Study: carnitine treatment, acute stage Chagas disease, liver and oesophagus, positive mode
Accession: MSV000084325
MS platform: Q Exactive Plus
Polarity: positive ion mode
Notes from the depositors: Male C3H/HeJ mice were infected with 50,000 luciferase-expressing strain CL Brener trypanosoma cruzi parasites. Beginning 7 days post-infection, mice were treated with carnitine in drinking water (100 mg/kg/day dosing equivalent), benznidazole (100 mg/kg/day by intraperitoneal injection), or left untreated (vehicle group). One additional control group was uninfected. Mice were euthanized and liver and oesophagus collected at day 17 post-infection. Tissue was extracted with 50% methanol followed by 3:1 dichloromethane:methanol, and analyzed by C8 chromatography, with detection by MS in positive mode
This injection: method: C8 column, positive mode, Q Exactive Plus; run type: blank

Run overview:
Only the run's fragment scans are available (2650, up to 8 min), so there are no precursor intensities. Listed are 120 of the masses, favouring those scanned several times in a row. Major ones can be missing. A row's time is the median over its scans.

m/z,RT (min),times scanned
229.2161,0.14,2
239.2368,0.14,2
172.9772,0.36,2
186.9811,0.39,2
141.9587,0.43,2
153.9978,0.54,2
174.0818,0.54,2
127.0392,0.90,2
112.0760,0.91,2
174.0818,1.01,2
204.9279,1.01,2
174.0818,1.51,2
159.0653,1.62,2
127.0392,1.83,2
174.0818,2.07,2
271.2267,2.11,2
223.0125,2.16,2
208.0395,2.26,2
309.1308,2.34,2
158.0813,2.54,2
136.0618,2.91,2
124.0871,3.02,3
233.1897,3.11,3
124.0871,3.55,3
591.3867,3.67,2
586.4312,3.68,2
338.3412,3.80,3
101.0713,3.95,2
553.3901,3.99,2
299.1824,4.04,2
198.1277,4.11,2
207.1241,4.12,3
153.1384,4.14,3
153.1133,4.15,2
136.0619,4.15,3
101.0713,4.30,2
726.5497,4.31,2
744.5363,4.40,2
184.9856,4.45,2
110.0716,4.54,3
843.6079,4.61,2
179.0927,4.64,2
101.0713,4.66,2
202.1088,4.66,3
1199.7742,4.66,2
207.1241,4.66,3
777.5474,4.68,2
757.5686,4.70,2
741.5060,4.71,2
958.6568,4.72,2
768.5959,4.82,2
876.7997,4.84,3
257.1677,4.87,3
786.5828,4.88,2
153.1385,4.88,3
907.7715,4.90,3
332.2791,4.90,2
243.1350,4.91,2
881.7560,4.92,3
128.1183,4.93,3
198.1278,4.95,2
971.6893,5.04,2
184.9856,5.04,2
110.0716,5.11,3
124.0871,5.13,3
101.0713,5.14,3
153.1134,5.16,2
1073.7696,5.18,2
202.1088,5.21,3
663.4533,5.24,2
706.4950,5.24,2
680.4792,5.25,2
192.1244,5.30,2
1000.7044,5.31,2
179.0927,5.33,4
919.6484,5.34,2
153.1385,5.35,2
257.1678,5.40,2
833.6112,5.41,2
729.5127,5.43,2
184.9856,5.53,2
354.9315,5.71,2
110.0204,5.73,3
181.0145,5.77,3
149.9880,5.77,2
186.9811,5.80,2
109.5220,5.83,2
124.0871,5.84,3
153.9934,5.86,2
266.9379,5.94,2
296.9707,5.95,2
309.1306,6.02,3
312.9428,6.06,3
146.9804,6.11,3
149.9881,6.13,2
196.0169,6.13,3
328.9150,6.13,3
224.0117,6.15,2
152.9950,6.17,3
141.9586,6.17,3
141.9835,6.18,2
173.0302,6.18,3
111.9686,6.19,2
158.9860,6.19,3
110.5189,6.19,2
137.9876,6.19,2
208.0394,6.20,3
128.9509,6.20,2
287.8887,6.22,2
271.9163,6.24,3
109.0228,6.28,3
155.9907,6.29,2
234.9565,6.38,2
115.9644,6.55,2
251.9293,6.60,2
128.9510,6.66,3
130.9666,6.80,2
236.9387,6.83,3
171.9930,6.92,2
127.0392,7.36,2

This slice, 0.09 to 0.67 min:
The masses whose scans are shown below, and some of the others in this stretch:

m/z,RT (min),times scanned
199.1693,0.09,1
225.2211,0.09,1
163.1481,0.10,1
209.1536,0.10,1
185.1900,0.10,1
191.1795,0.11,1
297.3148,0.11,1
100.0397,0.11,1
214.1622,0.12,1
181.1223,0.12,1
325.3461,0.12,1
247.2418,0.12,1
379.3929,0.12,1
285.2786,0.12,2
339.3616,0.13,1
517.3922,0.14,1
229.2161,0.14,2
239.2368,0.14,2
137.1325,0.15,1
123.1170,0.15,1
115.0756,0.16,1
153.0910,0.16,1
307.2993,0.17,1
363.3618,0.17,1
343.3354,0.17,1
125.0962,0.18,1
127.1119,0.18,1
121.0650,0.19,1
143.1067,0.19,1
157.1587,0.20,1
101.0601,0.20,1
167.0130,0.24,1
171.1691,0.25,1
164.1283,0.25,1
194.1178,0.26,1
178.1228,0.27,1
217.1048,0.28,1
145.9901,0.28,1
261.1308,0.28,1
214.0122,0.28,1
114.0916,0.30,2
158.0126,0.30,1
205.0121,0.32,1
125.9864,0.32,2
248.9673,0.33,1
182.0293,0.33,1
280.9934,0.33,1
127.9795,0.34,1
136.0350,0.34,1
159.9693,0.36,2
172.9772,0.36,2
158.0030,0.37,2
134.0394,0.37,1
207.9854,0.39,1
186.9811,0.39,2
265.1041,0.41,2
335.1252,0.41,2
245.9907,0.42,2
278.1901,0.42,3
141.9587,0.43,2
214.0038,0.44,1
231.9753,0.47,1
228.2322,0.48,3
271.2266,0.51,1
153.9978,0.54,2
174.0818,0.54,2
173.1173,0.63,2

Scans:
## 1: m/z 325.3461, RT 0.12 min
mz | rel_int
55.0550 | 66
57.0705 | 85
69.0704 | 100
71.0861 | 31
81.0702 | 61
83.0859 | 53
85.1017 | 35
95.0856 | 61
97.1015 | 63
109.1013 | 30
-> Assigned ions: 69.0704 C5H9+, 57.0705 C4H9+. Ion C22H45O+, likely [M+H]+ of C22H44O; structure open. Confidence 0.94.

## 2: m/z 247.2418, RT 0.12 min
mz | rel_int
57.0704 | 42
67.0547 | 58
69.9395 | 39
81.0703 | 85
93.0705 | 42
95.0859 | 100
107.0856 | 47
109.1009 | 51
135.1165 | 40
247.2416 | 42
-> Peaks explained: 95.0859 C7H11+, 81.0703 C6H9+. Ion formula C18H31+; adduct and structure open. Confidence 0.99.
Structure candidates, most likely first:
- octadeca-3,6,9,12-tetraene, CCC=CCC=CCC=CCC=CCCCCC as [M+H]+ (0.19)
- octadeca-7,9,12-trien-6-ol, CCCCCC=CCC=CC=CC(O)CCCCC as [M+H-H2O]+ (0.07)
- other (0.74)

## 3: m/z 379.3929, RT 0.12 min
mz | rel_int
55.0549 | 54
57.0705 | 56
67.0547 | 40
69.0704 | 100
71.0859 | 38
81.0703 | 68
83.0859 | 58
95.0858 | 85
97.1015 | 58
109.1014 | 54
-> Peaks explained: 97.1015 C7H13+, 95.0858 C7H11+, 81.0703 C6H9+, 69.0704 C5H9+. Ion formula C26H51O+; adduct and structure open. Confidence 0.95.

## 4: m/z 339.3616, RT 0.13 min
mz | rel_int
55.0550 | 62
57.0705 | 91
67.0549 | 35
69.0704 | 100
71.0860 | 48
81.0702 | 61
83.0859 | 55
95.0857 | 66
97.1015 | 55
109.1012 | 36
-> Assigned ions: 95.0857 C7H11+, 69.0704 C5H9+, 57.0705 C4H9+. Ion C23H47O+, likely [M+H]+ of C23H46O; structure open. Confidence 0.94.

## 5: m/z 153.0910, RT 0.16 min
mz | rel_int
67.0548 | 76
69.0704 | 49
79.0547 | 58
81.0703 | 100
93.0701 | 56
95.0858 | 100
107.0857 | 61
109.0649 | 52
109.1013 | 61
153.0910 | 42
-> Fragments: 95.0858 C7H11+, 81.0703 C6H9+, 67.0548 C5H7+. Ion formula C9H13O2+; adduct and structure open. Confidence 1.00.

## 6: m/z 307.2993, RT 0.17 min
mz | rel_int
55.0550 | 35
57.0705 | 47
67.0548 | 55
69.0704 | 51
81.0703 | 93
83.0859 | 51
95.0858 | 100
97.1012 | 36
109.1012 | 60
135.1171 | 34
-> Fragments: 109.1012 C8H13+, 95.0858 C7H11+, 83.0859 C6H11+, 81.0703 C6H9+, 69.0704 C5H9+, 67.0548 C5H7+. Ion formula C21H39O+; adduct and structure open. Confidence 0.99.

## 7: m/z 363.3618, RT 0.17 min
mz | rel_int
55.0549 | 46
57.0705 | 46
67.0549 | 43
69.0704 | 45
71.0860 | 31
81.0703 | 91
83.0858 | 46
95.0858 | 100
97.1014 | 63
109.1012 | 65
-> Peaks explained: 109.1012 C8H13+, 95.0858 C7H11+, 81.0703 C6H9+. Ion formula C25H47O+; adduct and structure open. Confidence 0.93.

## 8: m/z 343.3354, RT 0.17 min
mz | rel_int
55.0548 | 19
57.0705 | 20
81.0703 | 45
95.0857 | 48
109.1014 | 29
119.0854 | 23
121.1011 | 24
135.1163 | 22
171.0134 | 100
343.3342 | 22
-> Fragment formulas: 135.1163 C10H15+, 121.1011 C9H13+, 119.0854 C9H11+, 109.1014 C8H13+, 95.0857 C7H11+, 81.0703 C6H9+. Ion formula probably C25H43+. Confidence 0.73.

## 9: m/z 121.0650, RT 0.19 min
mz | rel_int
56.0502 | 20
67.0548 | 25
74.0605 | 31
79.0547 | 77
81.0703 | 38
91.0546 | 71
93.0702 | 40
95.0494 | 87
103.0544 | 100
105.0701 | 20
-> Assigned ions: 103.0544 C8H7+, 95.0494 C6H7O+, 91.0546 C7H7+, 79.0547 C6H7+. Ion formula C8H9O+; adduct and structure open. Confidence 1.00.

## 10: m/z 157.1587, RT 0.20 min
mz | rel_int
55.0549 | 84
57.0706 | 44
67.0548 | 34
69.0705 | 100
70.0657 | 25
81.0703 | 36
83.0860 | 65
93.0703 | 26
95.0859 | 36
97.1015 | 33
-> Low-mass fragments fit 97.1015 C7H13+, 83.0860 C6H11+, 69.0705 C5H9+, 57.0706 C4H9+, 55.0549 C4H7+. No formula scored well. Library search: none.

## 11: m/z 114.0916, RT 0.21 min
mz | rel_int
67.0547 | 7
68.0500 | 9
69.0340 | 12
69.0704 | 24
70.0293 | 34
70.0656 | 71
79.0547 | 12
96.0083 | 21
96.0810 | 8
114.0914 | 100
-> Ion formula C6H12NO+; adduct and structure open. Confidence 0.93.

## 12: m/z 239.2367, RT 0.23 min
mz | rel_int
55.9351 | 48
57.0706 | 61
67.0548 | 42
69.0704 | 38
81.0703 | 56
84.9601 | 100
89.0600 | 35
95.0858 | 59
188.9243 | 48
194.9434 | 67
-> Fragment formulas: 95.0858 C7H11+, 57.0706 C4H9+. Ion C16H31O+, likely [M+H]+ of C16H30O; structure open. Much of the strong signal is not assigned to this ion.

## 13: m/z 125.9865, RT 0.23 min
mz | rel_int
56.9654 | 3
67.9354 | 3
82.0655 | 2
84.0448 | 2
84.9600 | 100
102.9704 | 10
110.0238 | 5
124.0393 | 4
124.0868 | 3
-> Likely calcium adduct ion: CaC3H4NO2+. Confidence 0.65.

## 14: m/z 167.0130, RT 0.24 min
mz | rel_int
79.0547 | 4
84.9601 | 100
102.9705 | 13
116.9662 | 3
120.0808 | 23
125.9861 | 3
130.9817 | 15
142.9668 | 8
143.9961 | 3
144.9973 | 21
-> Reads as inorganic or metal-containing ion. Confidence 0.80.

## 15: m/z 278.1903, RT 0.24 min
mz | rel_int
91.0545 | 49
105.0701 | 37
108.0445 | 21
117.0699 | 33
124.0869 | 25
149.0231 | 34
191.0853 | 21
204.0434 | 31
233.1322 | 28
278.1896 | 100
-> Ion formula C20H24N+; adduct and structure open. Confidence 1.00. Likely class: Dibenzocycloheptenes.

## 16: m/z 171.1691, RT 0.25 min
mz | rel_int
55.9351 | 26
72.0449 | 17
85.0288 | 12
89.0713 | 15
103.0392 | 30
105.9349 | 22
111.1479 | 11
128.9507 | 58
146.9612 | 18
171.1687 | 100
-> Precursor loses C2H4O2 to 111.1479. No formula scored well. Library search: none.

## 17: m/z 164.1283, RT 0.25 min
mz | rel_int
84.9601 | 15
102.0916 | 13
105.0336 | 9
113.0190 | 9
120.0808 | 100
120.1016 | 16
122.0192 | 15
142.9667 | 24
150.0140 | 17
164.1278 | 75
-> Assigned ions: 120.1016 C5H14NO2+, 102.0916 C5H12NO+. Ion formula probably C7H18NO3+. Much of the strong signal is not assigned to this ion.

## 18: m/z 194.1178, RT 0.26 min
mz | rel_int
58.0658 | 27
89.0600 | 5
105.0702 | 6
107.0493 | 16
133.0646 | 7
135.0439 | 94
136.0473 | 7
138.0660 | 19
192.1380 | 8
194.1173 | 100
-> Precursor loses C3H9N to 135.0439. Fragment formulas: 135.0439 C8H7O2+, 133.0646 C9H9O+, 107.0493 C7H7O+, 105.0702 C8H9+, 58.0658 C3H8N+. Tentatively (4-carboxyphenyl)methyl-trimethylazanium, C[N+](C)(C)Cc1ccc(C(=O)O)cc1 (C11H16NO2, [M]+). Confidence 0.53.
Structure candidates for C11H16NO2 [M]+, most likely first:
- (4-carboxyphenyl)methyl-trimethylazanium, C[N+](C)(C)Cc1ccc(C(=O)O)cc1 (0.53)
- (3-carboxyphenyl)methyl-trimethylazanium, C[N+](C)(C)Cc1cccc(C(=O)O)c1 (0.06)
- other (0.41)

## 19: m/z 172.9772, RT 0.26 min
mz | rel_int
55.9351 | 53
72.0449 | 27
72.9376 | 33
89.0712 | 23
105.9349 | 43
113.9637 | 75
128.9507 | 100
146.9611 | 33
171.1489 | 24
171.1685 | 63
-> Reads as inorganic or metal-containing ion. Confidence 0.80.

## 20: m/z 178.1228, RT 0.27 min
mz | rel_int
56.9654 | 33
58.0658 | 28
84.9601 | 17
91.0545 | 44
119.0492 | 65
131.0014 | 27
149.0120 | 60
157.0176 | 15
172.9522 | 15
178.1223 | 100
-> Precursor loses C3H9N to 119.0492. Peaks explained: 119.0492 C8H7O+, 91.0545 C7H7+. Ion C11H16NO+, likely [M+H]+ of C11H15NO; structure open.

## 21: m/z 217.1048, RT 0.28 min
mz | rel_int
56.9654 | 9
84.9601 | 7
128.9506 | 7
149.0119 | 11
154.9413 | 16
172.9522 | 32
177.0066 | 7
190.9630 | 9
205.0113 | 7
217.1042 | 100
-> Reads as inorganic or metal-containing ion. This scan alone may not settle the call. Confidence 0.78.

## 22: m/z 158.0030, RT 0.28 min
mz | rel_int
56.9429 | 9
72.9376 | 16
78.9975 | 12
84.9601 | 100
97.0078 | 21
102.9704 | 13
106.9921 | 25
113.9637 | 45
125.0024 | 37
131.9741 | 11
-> Reads as inorganic or metal-containing ion. Confidence 0.80.

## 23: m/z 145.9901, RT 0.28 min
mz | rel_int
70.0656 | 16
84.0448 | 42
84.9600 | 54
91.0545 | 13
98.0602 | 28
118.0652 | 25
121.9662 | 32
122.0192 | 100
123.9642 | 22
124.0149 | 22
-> No formula scored well. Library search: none.

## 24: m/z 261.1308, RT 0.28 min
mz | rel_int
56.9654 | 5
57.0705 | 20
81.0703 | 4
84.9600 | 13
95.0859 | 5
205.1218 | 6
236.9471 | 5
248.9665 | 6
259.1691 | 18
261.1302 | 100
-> Ion formula probably C10H22NaO6+. This ion alone may not settle the call.

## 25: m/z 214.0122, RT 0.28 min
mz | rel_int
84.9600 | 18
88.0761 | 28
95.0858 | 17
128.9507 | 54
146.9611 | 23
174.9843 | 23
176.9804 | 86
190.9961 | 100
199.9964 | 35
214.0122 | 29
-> Reads as inorganic or metal-containing ion. Confidence 0.80.

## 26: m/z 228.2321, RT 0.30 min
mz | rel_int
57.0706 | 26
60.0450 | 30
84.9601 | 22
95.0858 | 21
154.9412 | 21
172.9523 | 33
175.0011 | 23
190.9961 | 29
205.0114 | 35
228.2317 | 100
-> Fragment formulas: 95.0858 C7H11+, 60.0450 C2H6NO+, 57.0706 C4H9+. Ion formula probably C14H30NO+.

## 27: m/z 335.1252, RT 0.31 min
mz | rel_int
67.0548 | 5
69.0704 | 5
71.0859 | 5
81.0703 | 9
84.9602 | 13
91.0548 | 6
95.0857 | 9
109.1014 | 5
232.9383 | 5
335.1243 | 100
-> Ion C19H20NaO4+, likely [M+Na]+ of C19H20O4; structure open. This scan alone may not settle the call. Confidence 0.72.

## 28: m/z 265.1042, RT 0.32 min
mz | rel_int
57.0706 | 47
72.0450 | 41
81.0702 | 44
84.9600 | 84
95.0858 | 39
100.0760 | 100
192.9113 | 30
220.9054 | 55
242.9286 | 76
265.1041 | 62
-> Low-mass fragments fit 100.0760 C5H10NO+, 95.0858 C7H11+, 81.0702 C6H9+, 72.0450 C3H6NO+, 57.0706 C4H9+. No formula scored well. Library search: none.

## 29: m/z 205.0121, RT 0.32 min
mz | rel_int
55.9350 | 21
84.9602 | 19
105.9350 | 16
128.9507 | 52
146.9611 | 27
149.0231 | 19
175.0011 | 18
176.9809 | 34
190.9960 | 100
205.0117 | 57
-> Likely iron adduct ion: FeC2H12N3O3Na+. Confidence 0.96.

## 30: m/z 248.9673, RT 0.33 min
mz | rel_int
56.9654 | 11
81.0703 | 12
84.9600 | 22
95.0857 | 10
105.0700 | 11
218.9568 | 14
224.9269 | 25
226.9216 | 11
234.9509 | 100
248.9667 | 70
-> Precursor loses CH2O to 218.9568. Candidate ion formulas, none certain: C9H11BrClO+, score 0.72. The first would be C9H10BrClO as [M+H]+. If C9H11BrClO+: assigned product ions: 234.9509 C8H9BrClO+, 218.9568 C8H9BrCl+. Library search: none.

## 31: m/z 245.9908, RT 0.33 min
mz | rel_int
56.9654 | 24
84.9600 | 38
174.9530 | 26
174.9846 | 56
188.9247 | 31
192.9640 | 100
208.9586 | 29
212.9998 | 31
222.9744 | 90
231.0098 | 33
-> Reads as inorganic or metal-containing ion. Confidence 0.80.

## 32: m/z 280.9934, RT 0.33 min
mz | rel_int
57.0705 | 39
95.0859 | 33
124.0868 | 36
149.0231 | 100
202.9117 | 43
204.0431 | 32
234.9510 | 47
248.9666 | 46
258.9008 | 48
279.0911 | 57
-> Precursor loses CH4O to 248.9666, C2H6O to 234.9510. Low-mass fragments fit 57.0705 C4H9+. No formula scored well. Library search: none.

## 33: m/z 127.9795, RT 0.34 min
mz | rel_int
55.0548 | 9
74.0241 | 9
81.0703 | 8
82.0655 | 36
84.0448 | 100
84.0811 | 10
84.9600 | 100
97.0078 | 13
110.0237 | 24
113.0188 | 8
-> No formula scored well. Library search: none.

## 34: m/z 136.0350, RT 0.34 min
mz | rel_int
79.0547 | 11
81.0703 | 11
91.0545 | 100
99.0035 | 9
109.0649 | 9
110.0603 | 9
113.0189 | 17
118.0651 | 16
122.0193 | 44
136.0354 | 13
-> Low-mass fragments fit 91.0545 C7H7+. Often a marker: 91.0545 (benzyl or tropylium); isomers are possible. No formula scored well. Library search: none.

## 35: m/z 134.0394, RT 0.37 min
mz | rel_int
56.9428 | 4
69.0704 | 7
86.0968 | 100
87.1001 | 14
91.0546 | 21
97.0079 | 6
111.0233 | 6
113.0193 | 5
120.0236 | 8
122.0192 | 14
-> Low-mass fragments fit 69.0704 C5H9+. No formula scored well. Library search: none.

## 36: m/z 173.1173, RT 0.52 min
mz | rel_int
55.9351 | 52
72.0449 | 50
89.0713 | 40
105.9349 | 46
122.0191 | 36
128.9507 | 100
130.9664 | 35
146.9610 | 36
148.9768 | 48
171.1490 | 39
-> No formula scored well. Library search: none.

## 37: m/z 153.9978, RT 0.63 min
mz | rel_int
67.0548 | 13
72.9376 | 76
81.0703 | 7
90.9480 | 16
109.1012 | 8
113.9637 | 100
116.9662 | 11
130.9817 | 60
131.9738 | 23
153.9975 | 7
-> No formula scored well. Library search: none.

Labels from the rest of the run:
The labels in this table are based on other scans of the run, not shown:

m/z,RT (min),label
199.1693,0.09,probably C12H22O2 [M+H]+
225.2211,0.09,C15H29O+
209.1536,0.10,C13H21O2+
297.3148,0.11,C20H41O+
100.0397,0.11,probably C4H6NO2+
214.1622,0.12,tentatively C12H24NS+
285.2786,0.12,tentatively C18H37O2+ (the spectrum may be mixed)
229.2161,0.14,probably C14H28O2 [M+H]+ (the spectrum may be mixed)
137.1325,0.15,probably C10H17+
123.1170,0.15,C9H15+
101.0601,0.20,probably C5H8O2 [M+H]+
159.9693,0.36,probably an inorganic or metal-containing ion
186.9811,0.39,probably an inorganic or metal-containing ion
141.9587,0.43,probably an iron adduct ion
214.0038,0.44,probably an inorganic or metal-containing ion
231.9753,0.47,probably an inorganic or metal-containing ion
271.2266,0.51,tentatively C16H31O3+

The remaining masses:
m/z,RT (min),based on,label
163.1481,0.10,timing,probably [M+H-2H2O]+ of the molecule that gives 199.1693 (C12H22O2)
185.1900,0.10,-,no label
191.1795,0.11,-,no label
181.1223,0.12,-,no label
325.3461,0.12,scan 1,probably C22H44O [M+H]+
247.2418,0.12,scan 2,C18H31+
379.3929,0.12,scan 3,C26H51O+
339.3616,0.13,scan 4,probably C23H46O [M+H]+
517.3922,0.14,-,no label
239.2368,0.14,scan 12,probably C16H30O [M+H]+ (the spectrum may be mixed)
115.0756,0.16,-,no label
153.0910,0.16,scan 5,C9H13O2+
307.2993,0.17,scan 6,C21H39O+
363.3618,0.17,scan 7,C25H47O+
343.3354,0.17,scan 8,tentatively C25H43+
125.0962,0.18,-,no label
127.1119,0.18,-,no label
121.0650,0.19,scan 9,C8H9O+
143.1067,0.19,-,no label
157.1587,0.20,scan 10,no label
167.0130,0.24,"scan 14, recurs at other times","probably an inorganic or metal-containing ion (perhaps background, or a peak's tail)"
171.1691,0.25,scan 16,no label
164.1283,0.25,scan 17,tentatively C7H18NO3+ (the spectrum may be mixed)
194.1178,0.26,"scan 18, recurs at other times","tentatively (4-carboxyphenyl)methyl-trimethylazanium, C11H16NO2 [M]+, usually a lab contaminant (perhaps background, or a peak's tail)"
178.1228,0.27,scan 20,probably C11H15NO [M+H]+
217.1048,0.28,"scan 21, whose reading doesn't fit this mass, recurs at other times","no label (perhaps background, or a peak's tail)"
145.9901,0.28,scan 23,no label
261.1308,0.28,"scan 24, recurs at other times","tentatively C10H22NaO6+ (perhaps background, or a peak's tail)"
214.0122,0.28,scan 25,probably an inorganic or metal-containing ion
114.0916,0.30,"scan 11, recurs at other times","C6H12NO+ (perhaps background, or a peak's tail)"
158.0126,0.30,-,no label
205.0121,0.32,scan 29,probably an iron adduct ion
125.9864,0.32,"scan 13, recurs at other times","probably a calcium adduct ion (perhaps background, or a peak's tail)"
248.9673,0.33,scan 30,no label
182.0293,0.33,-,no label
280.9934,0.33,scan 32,no label
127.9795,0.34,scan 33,no label
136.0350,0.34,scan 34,no label
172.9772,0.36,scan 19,probably an inorganic or metal-containing ion
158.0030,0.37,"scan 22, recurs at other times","probably an inorganic or metal-containing ion (perhaps background, or a peak's tail)"
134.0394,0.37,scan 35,no label
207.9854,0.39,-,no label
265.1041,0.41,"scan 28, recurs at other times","no label (perhaps background, or a peak's tail)"
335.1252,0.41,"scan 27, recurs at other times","probably C19H20O4 [M+Na]+ (perhaps background, or a peak's tail)"
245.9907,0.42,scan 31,probably an inorganic or metal-containing ion
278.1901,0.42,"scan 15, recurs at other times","C20H24N+ (perhaps background, or a peak's tail)"
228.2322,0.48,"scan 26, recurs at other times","tentatively C14H30NO+ (perhaps background, or a peak's tail)"
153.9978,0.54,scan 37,no label
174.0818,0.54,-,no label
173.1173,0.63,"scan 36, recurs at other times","no label (perhaps background, or a peak's tail)"

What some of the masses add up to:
- At 0.09 min, 2 masses probably come from one molecule, C12H22O2: 199.1693 [M+H]+ and 163.1481 [M+H-2H2O]+.